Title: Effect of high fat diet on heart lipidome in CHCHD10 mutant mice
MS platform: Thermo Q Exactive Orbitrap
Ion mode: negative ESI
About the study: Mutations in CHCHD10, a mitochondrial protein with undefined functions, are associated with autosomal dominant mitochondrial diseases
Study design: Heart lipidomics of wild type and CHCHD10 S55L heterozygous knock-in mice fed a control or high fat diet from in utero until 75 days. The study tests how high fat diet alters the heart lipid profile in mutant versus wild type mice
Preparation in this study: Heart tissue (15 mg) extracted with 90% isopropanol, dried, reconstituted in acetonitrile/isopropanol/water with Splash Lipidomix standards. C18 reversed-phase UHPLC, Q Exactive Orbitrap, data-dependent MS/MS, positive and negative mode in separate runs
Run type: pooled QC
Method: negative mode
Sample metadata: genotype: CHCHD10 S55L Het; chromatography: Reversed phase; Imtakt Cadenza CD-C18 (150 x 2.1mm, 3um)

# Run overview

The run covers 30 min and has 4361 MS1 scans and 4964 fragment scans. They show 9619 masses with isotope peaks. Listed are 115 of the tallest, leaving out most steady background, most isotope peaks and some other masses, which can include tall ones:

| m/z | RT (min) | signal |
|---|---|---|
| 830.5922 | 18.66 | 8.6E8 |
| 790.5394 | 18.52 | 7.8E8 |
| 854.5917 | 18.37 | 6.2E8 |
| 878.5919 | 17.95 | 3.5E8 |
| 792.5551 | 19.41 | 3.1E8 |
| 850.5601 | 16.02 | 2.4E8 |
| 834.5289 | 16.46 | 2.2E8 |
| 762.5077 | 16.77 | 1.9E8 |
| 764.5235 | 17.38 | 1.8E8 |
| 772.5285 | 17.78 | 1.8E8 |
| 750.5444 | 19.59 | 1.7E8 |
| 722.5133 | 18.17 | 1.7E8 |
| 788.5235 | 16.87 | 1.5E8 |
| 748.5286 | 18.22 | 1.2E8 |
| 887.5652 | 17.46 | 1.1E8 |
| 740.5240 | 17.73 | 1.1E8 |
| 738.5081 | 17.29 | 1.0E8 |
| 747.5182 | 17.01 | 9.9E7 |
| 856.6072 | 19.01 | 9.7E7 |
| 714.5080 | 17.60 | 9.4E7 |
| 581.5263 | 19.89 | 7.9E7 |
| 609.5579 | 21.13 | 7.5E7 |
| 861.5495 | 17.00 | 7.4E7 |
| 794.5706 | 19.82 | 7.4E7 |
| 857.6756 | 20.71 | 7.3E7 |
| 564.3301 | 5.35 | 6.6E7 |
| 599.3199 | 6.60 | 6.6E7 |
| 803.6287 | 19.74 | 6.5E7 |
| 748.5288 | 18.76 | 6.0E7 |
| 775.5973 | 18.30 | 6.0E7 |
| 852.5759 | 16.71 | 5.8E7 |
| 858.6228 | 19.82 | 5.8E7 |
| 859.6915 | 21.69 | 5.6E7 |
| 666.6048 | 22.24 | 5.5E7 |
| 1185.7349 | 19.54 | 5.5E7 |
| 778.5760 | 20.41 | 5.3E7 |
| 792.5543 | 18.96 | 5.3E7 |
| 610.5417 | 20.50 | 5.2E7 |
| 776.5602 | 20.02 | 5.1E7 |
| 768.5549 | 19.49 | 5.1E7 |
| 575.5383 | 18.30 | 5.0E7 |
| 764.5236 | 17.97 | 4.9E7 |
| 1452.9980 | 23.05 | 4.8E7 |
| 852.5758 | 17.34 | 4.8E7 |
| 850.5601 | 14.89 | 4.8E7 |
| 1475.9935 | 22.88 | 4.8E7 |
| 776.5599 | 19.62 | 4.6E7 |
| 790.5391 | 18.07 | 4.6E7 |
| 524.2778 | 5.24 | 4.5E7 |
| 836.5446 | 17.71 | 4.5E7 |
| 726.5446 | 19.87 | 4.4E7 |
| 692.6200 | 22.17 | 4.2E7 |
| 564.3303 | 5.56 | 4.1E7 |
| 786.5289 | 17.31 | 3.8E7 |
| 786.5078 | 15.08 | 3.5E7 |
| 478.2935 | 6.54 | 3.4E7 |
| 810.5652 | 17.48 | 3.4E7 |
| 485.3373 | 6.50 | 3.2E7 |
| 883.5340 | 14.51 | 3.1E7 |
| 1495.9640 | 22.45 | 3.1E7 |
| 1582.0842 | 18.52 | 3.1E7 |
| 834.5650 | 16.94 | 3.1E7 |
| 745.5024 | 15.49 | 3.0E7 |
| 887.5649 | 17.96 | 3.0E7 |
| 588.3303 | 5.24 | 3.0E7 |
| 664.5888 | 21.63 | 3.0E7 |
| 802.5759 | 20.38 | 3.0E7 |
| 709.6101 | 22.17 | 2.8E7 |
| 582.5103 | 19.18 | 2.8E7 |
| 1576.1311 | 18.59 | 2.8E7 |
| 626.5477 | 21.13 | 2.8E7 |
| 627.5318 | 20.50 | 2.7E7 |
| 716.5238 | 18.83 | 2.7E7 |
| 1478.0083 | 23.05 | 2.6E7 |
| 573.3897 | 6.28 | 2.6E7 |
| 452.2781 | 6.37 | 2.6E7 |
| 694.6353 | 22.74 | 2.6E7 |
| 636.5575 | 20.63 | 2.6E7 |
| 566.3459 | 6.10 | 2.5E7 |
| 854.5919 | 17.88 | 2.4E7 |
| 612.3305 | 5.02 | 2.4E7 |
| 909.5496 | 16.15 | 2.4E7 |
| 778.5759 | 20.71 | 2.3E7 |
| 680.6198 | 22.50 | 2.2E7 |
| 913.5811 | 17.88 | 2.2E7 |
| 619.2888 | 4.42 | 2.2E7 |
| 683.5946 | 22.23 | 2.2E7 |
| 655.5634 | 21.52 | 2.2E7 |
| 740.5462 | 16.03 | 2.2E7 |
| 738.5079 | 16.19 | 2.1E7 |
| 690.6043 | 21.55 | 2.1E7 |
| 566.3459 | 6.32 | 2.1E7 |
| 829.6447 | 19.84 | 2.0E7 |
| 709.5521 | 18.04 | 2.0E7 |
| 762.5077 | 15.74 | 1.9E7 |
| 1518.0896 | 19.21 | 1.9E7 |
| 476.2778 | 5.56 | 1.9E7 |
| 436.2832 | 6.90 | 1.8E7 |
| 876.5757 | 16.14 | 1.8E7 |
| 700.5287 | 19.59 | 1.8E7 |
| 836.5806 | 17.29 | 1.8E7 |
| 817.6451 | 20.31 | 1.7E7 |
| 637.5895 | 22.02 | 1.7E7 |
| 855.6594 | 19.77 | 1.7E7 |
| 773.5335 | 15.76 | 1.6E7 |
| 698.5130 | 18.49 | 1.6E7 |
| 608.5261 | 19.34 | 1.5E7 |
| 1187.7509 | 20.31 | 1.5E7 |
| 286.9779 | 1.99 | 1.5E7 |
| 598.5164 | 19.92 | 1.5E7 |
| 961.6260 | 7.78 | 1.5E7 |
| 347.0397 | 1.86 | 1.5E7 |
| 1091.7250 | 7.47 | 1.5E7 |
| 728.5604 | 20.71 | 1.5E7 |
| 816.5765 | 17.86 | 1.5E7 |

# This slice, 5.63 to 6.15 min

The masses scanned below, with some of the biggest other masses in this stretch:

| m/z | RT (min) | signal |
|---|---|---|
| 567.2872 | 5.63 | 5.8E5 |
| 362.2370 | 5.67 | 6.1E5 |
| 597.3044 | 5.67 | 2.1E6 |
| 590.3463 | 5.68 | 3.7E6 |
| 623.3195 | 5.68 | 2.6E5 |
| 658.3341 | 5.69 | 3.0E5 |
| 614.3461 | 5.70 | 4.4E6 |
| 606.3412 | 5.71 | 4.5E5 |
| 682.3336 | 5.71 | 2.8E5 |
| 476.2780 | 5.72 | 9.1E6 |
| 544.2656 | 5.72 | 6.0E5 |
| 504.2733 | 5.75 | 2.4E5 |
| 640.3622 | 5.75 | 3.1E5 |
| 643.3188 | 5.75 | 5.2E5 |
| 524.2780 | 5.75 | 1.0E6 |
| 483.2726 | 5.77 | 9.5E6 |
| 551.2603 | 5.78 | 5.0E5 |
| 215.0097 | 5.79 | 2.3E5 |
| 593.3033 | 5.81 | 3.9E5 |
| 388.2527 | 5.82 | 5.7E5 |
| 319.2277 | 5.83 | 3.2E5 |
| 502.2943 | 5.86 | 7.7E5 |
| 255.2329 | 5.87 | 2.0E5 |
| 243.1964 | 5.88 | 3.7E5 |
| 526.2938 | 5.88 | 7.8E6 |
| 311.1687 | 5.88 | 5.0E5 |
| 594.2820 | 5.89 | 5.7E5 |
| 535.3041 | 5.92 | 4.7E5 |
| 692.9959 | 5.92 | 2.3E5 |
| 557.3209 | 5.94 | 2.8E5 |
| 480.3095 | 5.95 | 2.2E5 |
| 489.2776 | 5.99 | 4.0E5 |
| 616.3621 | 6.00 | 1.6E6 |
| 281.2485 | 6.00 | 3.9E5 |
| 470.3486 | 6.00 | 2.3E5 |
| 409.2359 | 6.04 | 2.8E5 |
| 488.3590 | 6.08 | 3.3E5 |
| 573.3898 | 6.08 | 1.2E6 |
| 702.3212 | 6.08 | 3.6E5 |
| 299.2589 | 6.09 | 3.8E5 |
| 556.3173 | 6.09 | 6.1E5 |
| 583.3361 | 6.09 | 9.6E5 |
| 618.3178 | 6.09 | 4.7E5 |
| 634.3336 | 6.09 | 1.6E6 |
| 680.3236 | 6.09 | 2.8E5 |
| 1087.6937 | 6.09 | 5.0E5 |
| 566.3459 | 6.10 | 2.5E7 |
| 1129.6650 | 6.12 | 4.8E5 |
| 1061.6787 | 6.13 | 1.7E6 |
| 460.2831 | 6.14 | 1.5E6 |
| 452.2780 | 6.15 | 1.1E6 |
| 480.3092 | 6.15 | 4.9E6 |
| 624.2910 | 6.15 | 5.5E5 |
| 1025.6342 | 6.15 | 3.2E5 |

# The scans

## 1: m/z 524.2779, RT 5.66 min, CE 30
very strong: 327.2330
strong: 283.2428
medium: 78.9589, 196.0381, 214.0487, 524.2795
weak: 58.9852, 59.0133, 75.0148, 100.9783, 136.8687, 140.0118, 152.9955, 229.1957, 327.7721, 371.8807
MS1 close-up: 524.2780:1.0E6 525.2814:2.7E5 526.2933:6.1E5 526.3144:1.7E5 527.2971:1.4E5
Level 3: LPE 22:6 | C27H44NO7P | [M-H]-.
Fragment ions: 59.0133 C2H3O2-; 78.9589 O3P-; 140.0118 C2H7NO4P-; 152.9955 C3H6O5P-; 196.0381 C5H11NO5P-; 214.0487 C5H13NO6P-; 229.1957 C17H25-; 283.2428 C21H31-; 327.2330 C22H31O2-; 524.2795 C27H43NO7P- (precursor)

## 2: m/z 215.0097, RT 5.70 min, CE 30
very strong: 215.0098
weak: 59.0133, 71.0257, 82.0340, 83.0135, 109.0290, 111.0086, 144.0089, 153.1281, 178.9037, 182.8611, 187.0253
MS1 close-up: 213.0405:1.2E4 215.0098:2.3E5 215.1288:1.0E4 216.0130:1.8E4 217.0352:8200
Tentative composition C10H3N2O4-.

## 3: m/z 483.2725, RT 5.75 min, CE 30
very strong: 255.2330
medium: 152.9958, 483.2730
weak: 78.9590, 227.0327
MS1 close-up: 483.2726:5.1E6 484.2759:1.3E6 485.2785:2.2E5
[M-H]- of LPG 16:0, C22H45O9P (rule-based lipid annotation). Branching and the place of the chain on the backbone are not determined.
Fragment ions: 152.9958 C3H6O5P-; 227.0327 C6H12O7P-; 255.2330 C16H31O2-; 483.2730 C22H44O9P- (precursor)

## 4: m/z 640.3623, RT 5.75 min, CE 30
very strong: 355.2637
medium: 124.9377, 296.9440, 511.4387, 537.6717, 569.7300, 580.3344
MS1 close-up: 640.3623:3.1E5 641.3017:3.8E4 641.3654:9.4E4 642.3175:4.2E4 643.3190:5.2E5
A weak lead: LPC 24:6, C32H54NO7P, [M+HCOO]-. (p = 0.59).
Fragment ions: 355.2637 C24H35O2-

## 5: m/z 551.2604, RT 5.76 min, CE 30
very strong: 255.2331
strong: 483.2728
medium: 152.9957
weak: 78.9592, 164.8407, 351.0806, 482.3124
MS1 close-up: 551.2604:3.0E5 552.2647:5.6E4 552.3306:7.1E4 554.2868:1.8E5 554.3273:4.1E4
Elutes with scan 3, and the two masses fit one molecule, C22H45O9P, as [M-H]- there and [M-H+HCOONa]- here. A weak lead: LPG 16:0, C22H45O9P, [M-H+HCOONa]-. Another ion of the same compound would help confirm this. (p = 0.65).
Fragment ions: 255.2331 C16H31O2-; 483.2728 C22H44O9P- (loss of CHNaO2)

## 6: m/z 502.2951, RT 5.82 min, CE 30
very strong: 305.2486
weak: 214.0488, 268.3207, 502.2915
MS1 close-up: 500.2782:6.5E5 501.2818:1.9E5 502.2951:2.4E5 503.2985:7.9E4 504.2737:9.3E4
Likely formula C25H46NO7P ([M-H]-, ion C25H45NO7P-). (p = 0.93). Class: Glycerophospholipids. This scan alone may not settle the call.
Fragment ions: 305.2486 C20H33O2-; 502.2915 C25H45NO7P- (precursor)

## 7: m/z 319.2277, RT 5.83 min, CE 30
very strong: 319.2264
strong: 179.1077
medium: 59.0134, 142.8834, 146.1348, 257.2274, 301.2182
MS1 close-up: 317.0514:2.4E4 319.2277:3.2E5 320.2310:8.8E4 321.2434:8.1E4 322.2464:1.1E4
Likely formula C20H32O3 ([M-H]-, ion C20H31O3-). (p = 0.92).
Fragment ions: 59.0134 C2H3O2-; 179.1077 C11H15O2-; 257.2274 C19H29- (loss of CH2O3); 301.2182 C20H29O2- (loss of H2O); 319.2264 C20H31O3- (precursor)

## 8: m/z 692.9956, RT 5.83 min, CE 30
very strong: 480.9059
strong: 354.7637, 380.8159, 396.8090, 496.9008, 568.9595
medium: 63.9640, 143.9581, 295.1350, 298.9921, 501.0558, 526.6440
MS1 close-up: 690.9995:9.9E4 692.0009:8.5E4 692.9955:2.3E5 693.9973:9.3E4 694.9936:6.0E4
Reads as inorganic or metal-containing ion. (p = 0.65)

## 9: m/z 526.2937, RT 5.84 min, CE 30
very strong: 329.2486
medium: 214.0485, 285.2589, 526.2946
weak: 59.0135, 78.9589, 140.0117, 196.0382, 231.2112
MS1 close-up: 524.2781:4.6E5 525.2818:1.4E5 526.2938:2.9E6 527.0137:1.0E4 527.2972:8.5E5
Level 3: LPE 22:5 | C27H46NO7P | [M-H]-.
Fragment ions: 59.0135 C2H3O2-; 78.9589 O3P-; 196.0382 C5H11NO5P-; 214.0485 C5H13NO6P-; 231.2112 C17H27-; 285.2589 C21H33-; 329.2486 C22H33O2-; 526.2946 C27H45NO7P- (precursor)

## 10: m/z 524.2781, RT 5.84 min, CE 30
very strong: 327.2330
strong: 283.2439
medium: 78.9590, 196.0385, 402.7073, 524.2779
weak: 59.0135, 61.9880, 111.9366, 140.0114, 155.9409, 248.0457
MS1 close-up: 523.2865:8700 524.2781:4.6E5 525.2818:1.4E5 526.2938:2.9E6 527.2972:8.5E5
lysophosphatidylethanolamine; LPE 22:6; C27H44NO7P; [M-H]-.
Fragment ions: 59.0135 C2H3O2-; 78.9590 O3P-; 140.0114 C2H7NO4P-; 196.0385 C5H11NO5P-; 283.2439 C21H31-; 327.2330 C22H31O2-; 524.2779 C27H43NO7P- (precursor)

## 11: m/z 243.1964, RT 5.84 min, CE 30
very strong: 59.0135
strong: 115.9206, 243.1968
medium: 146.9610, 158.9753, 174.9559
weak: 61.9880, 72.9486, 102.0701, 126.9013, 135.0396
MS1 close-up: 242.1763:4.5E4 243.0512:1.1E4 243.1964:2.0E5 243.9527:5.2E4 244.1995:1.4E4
Likely formula C14H28O3 ([M-H]-, ion C14H27O3-). (p = 0.99).
Ranked candidates for C14H28O3 [M-H]-: 41% hydroxytetradecanoate, CCCCCCCCCCCC(O)CC(=O)O; 59% not listed
Fragment ions: 59.0135 C2H3O2-; 243.1968 C14H27O3- (precursor)

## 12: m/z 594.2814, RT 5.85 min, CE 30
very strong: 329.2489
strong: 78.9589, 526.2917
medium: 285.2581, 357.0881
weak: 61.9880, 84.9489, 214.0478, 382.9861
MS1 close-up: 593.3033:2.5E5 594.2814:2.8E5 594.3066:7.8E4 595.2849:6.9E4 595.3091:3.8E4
Appears at about the same time as scan 9, and the two masses fit one molecule, C27H46NO7P, as [M-H]- there and [M-H+HCOONa]- here. Probably LPE 22:5, C27H46NO7P, as [M-H+HCOONa]-. Another ion of the same compound would help confirm this. (p = 0.71).
Fragment ions: 78.9589 O3P-; 285.2581 C21H33-; 329.2489 C22H33O2-

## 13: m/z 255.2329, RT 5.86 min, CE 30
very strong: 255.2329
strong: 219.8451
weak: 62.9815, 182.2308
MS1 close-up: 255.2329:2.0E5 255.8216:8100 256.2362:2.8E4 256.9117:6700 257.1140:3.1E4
Composition C16H31O2-; not identified further.

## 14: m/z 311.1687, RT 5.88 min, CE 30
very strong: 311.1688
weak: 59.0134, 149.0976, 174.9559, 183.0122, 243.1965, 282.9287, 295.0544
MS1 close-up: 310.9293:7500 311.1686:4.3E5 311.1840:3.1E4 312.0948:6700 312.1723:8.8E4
Tentative composition C17H27O3S-. (p = 0.72).
Ranked candidates for C17H28O3S [M-H]-: 9% 4-undecylbenzenesulfonic acid, CCCCCCCCCCCc1ccc(S(=O)(=O)O)cc1; 4% C11-LAS, CCCCCCC(CCCC)c1ccc(S(=O)(=O)O)cc1; 3% 4-undecan-3-ylbenzenesulfonic acid, CCCCCCCCC(CC)c1ccc(S(=O)(=O)O)cc1; 84% not listed
Fragment ions: 59.0134 C2H3O2-; 149.0976 C10H13O-; 183.0122 C8H7O3S-; 311.1688 C17H27O3S- (precursor)

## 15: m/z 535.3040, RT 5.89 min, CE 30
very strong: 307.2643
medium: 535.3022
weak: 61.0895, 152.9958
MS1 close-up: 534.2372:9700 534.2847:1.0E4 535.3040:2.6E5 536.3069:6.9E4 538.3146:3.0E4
Probably LPG 20:2, C26H49O9P, as [M-H]-. (p = 0.78).
Fragment ions: 307.2643 C20H35O2-; 535.3022 C26H48O9P- (precursor)

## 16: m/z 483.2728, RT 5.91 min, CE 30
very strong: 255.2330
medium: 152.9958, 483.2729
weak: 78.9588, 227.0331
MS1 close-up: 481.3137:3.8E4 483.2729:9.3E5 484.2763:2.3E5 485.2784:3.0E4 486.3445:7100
A weak lead: LPG 16:0, C22H45O9P, [M-H]-. (p = 0.65).
Fragment ions: 152.9958 C3H6O5P-; 255.2330 C16H31O2-; 483.2729 C22H44O9P- (precursor)

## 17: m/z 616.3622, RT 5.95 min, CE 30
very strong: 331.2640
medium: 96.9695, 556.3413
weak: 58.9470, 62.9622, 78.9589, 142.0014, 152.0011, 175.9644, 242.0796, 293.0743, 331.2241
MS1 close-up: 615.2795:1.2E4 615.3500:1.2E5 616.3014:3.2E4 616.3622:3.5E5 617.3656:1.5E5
lysophosphatidylcholine; LPC 22:4; C30H54NO7P; [M+HCOO]-.
Fragment ions: 78.9589 O3P-; 96.9695 H2O4P-; 242.0796 C7H17NO6P-; 331.2640 C22H35O2-; 556.3413 C29H51NO7P- (loss of C2H4O2)

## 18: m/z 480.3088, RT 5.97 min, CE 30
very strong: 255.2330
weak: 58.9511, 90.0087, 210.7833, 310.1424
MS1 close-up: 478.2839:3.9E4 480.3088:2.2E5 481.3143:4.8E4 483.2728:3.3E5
Tentative composition C23H47NO7P-. (p = 0.53).
Ranked candidates for C23H48NO7P [M-H]-: 12% CCCCCCCCCCCCCCCC(=O)OCC(O)COP(=O)(O)OCCN(C)C; 3% CCCCCCCCCCCCCCCC(=O)OC(COCC)COP(=O)(O)OCCN; 85% not listed
Fragment ions: 255.2330 C16H31O2-; 310.1424 C12H25NO6P-

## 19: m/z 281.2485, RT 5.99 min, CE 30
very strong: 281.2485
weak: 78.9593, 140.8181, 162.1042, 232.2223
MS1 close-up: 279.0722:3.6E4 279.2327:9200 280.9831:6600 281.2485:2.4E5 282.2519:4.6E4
Composition C18H33O2-; not identified further. Possibly formed in the source.

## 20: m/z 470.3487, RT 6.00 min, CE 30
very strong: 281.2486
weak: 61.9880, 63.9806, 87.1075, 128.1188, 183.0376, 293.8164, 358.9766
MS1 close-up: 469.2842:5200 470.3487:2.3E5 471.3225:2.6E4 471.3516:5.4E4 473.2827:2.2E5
Tentative composition C26H48NO6-. (p = 0.85).
Fragment ions: 281.2486 C18H33O2-

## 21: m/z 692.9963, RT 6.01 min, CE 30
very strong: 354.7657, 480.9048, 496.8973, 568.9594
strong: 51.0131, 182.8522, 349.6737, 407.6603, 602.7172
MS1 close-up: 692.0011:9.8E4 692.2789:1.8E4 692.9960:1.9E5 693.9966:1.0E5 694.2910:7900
Reads as inorganic or metal-containing ion. (p = 0.80)

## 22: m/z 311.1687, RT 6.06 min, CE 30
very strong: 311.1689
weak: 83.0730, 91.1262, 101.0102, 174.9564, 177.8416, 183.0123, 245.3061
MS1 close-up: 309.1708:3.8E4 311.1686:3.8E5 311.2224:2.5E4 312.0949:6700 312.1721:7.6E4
Tentative composition C17H27O3S-. (p = 0.62).
Ranked candidates for C17H28O3S [M-H]-: 22% C11-LAS, CCCCCCC(CCCC)c1ccc(S(=O)(=O)O)cc1; 12% 4-undecan-3-ylbenzenesulfonic acid, CCCCCCCCC(CC)c1ccc(S(=O)(=O)O)cc1; 5% 4-undecylbenzenesulfonic acid, CCCCCCCCCCCc1ccc(S(=O)(=O)O)cc1; 61% not listed
Fragment ions: 183.0123 C8H7O3S-; 311.1689 C17H27O3S- (precursor)

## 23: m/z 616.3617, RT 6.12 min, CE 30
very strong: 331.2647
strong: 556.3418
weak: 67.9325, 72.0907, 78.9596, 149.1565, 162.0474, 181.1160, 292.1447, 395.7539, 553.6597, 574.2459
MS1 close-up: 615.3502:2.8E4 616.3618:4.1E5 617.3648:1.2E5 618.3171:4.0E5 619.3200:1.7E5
Lipid: LPC 22:4 (C30H54NO7P, [M+HCOO]-).
Fragment ions: 78.9596 O3P-; 331.2647 C22H35O2-; 556.3418 C29H51NO7P- (loss of C2H4O2)

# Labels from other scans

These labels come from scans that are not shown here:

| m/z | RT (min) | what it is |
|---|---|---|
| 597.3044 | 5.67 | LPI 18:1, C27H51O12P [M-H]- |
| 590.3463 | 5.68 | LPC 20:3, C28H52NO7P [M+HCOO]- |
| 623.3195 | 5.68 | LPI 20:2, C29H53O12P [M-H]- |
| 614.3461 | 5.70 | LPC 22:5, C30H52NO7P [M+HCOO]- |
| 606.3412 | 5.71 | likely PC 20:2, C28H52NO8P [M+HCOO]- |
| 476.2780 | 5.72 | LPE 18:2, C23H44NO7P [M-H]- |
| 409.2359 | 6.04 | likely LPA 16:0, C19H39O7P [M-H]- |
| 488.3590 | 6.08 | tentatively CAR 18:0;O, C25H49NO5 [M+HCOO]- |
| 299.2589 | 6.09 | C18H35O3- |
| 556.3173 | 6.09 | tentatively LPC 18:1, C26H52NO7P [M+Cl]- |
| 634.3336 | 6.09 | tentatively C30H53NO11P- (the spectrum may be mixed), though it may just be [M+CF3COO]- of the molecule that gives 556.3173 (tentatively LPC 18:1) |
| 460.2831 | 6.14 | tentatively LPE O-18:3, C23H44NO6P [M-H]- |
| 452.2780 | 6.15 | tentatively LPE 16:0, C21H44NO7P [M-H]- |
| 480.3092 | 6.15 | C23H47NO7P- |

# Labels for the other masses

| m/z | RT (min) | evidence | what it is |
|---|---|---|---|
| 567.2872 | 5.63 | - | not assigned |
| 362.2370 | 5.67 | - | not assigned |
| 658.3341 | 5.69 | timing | probably [M+HCOO+HCOONa]- of the molecule that gives 590.3463 (LPC 20:3) |
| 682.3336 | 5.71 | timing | probably [M+HCOO+HCOONa]- of the molecule that gives 614.3461 (LPC 22:5) |
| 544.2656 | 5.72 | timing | probably [M-H+HCOONa]- of the molecule that gives 476.2780 (LPE 18:2) |
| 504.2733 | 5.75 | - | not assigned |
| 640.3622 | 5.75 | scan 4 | tentatively LPC 24:6, C32H54NO7P [M+HCOO]- |
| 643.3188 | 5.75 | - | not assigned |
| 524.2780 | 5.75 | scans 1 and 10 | LPE 22:6, C27H44NO7P [M-H]- |
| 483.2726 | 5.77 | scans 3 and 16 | LPG 16:0, C22H45O9P [M-H]- |
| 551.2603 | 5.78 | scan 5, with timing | probably [M-H+HCOONa]- of the molecule that gives 483.2726 (LPG 16:0) |
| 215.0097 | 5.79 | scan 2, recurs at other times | tentatively C10H3N2O4- (perhaps background, or a peak's tail) |
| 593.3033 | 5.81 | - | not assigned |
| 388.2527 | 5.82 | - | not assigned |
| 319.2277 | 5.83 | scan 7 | probably C20H32O3 [M-H]- |
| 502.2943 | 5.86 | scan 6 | probably C25H46NO7P [M-H]- |
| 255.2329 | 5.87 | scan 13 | probably C16H31O2- |
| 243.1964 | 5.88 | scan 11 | probably C14H28O3 [M-H]- |
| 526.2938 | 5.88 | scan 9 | LPE 22:5, C27H46NO7P [M-H]- |
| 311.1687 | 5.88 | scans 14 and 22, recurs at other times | tentatively C17H27O3S- (perhaps background, or a peak's tail) |
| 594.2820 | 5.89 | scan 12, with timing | probably [M-H+HCOONa]- of the molecule that gives 526.2938 (LPE 22:5) |
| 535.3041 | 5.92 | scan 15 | likely LPG 20:2, C26H49O9P [M-H]- |
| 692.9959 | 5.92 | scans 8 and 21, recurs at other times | probably an inorganic or metal-containing ion (perhaps background, or a peak's tail) |
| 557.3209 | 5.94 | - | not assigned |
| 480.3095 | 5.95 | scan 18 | tentatively C23H47NO7P- |
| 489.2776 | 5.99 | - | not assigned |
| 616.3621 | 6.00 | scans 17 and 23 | LPC 22:4, C30H54NO7P [M+HCOO]- |
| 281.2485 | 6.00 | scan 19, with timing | C18H33O2-, probably an in-source fragment of the molecule that gives 470.3486 (tentatively C26H48NO6-) |
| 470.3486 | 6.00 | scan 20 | tentatively C26H48NO6- |
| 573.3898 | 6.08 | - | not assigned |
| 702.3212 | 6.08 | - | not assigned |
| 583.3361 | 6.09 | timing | probably [M+NO3]- of the molecule that gives 556.3173 (tentatively LPC 18:1) |
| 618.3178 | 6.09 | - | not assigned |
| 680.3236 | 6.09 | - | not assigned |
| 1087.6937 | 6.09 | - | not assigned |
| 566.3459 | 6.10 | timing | probably [M+HCOO]- of the molecule that gives 556.3173 (tentatively LPC 18:1) |
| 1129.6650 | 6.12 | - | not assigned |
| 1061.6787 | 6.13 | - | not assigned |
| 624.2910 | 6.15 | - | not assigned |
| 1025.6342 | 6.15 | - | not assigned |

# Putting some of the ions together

- At 5.68 min, 2 masses probably come from one molecule, LPC 20:3 (C28H52NO7P): 590.3463 [M+HCOO]- and 658.3341 [M+HCOO+HCOONa]-.
- At 5.70 min, 2 masses probably come from one molecule, LPC 22:5 (C30H52NO7P): 614.3461 [M+HCOO]- and 682.3336 [M+HCOO+HCOONa]-.
- At 5.72 min, 2 masses probably come from one molecule, LPE 18:2 (C23H44NO7P): 476.2780 [M-H]- and 544.2656 [M-H+HCOONa]-.
- At 5.77 min, 2 masses probably come from one molecule, LPG 16:0 (C22H45O9P): 483.2726 [M-H]- and 551.2603 [M-H+HCOONa]-.
- At 5.88 min, 2 masses probably come from one molecule, LPE 22:5 (C27H46NO7P): 526.2938 [M-H]- and 594.2820 [M-H+HCOONa]-.
- At 6.09 min, 3 masses probably come from one molecule, tentatively LPC 18:1 (C26H52NO7P): 556.3173 [M+Cl]-, 566.3459 [M+HCOO]- and 583.3361 [M+NO3]-.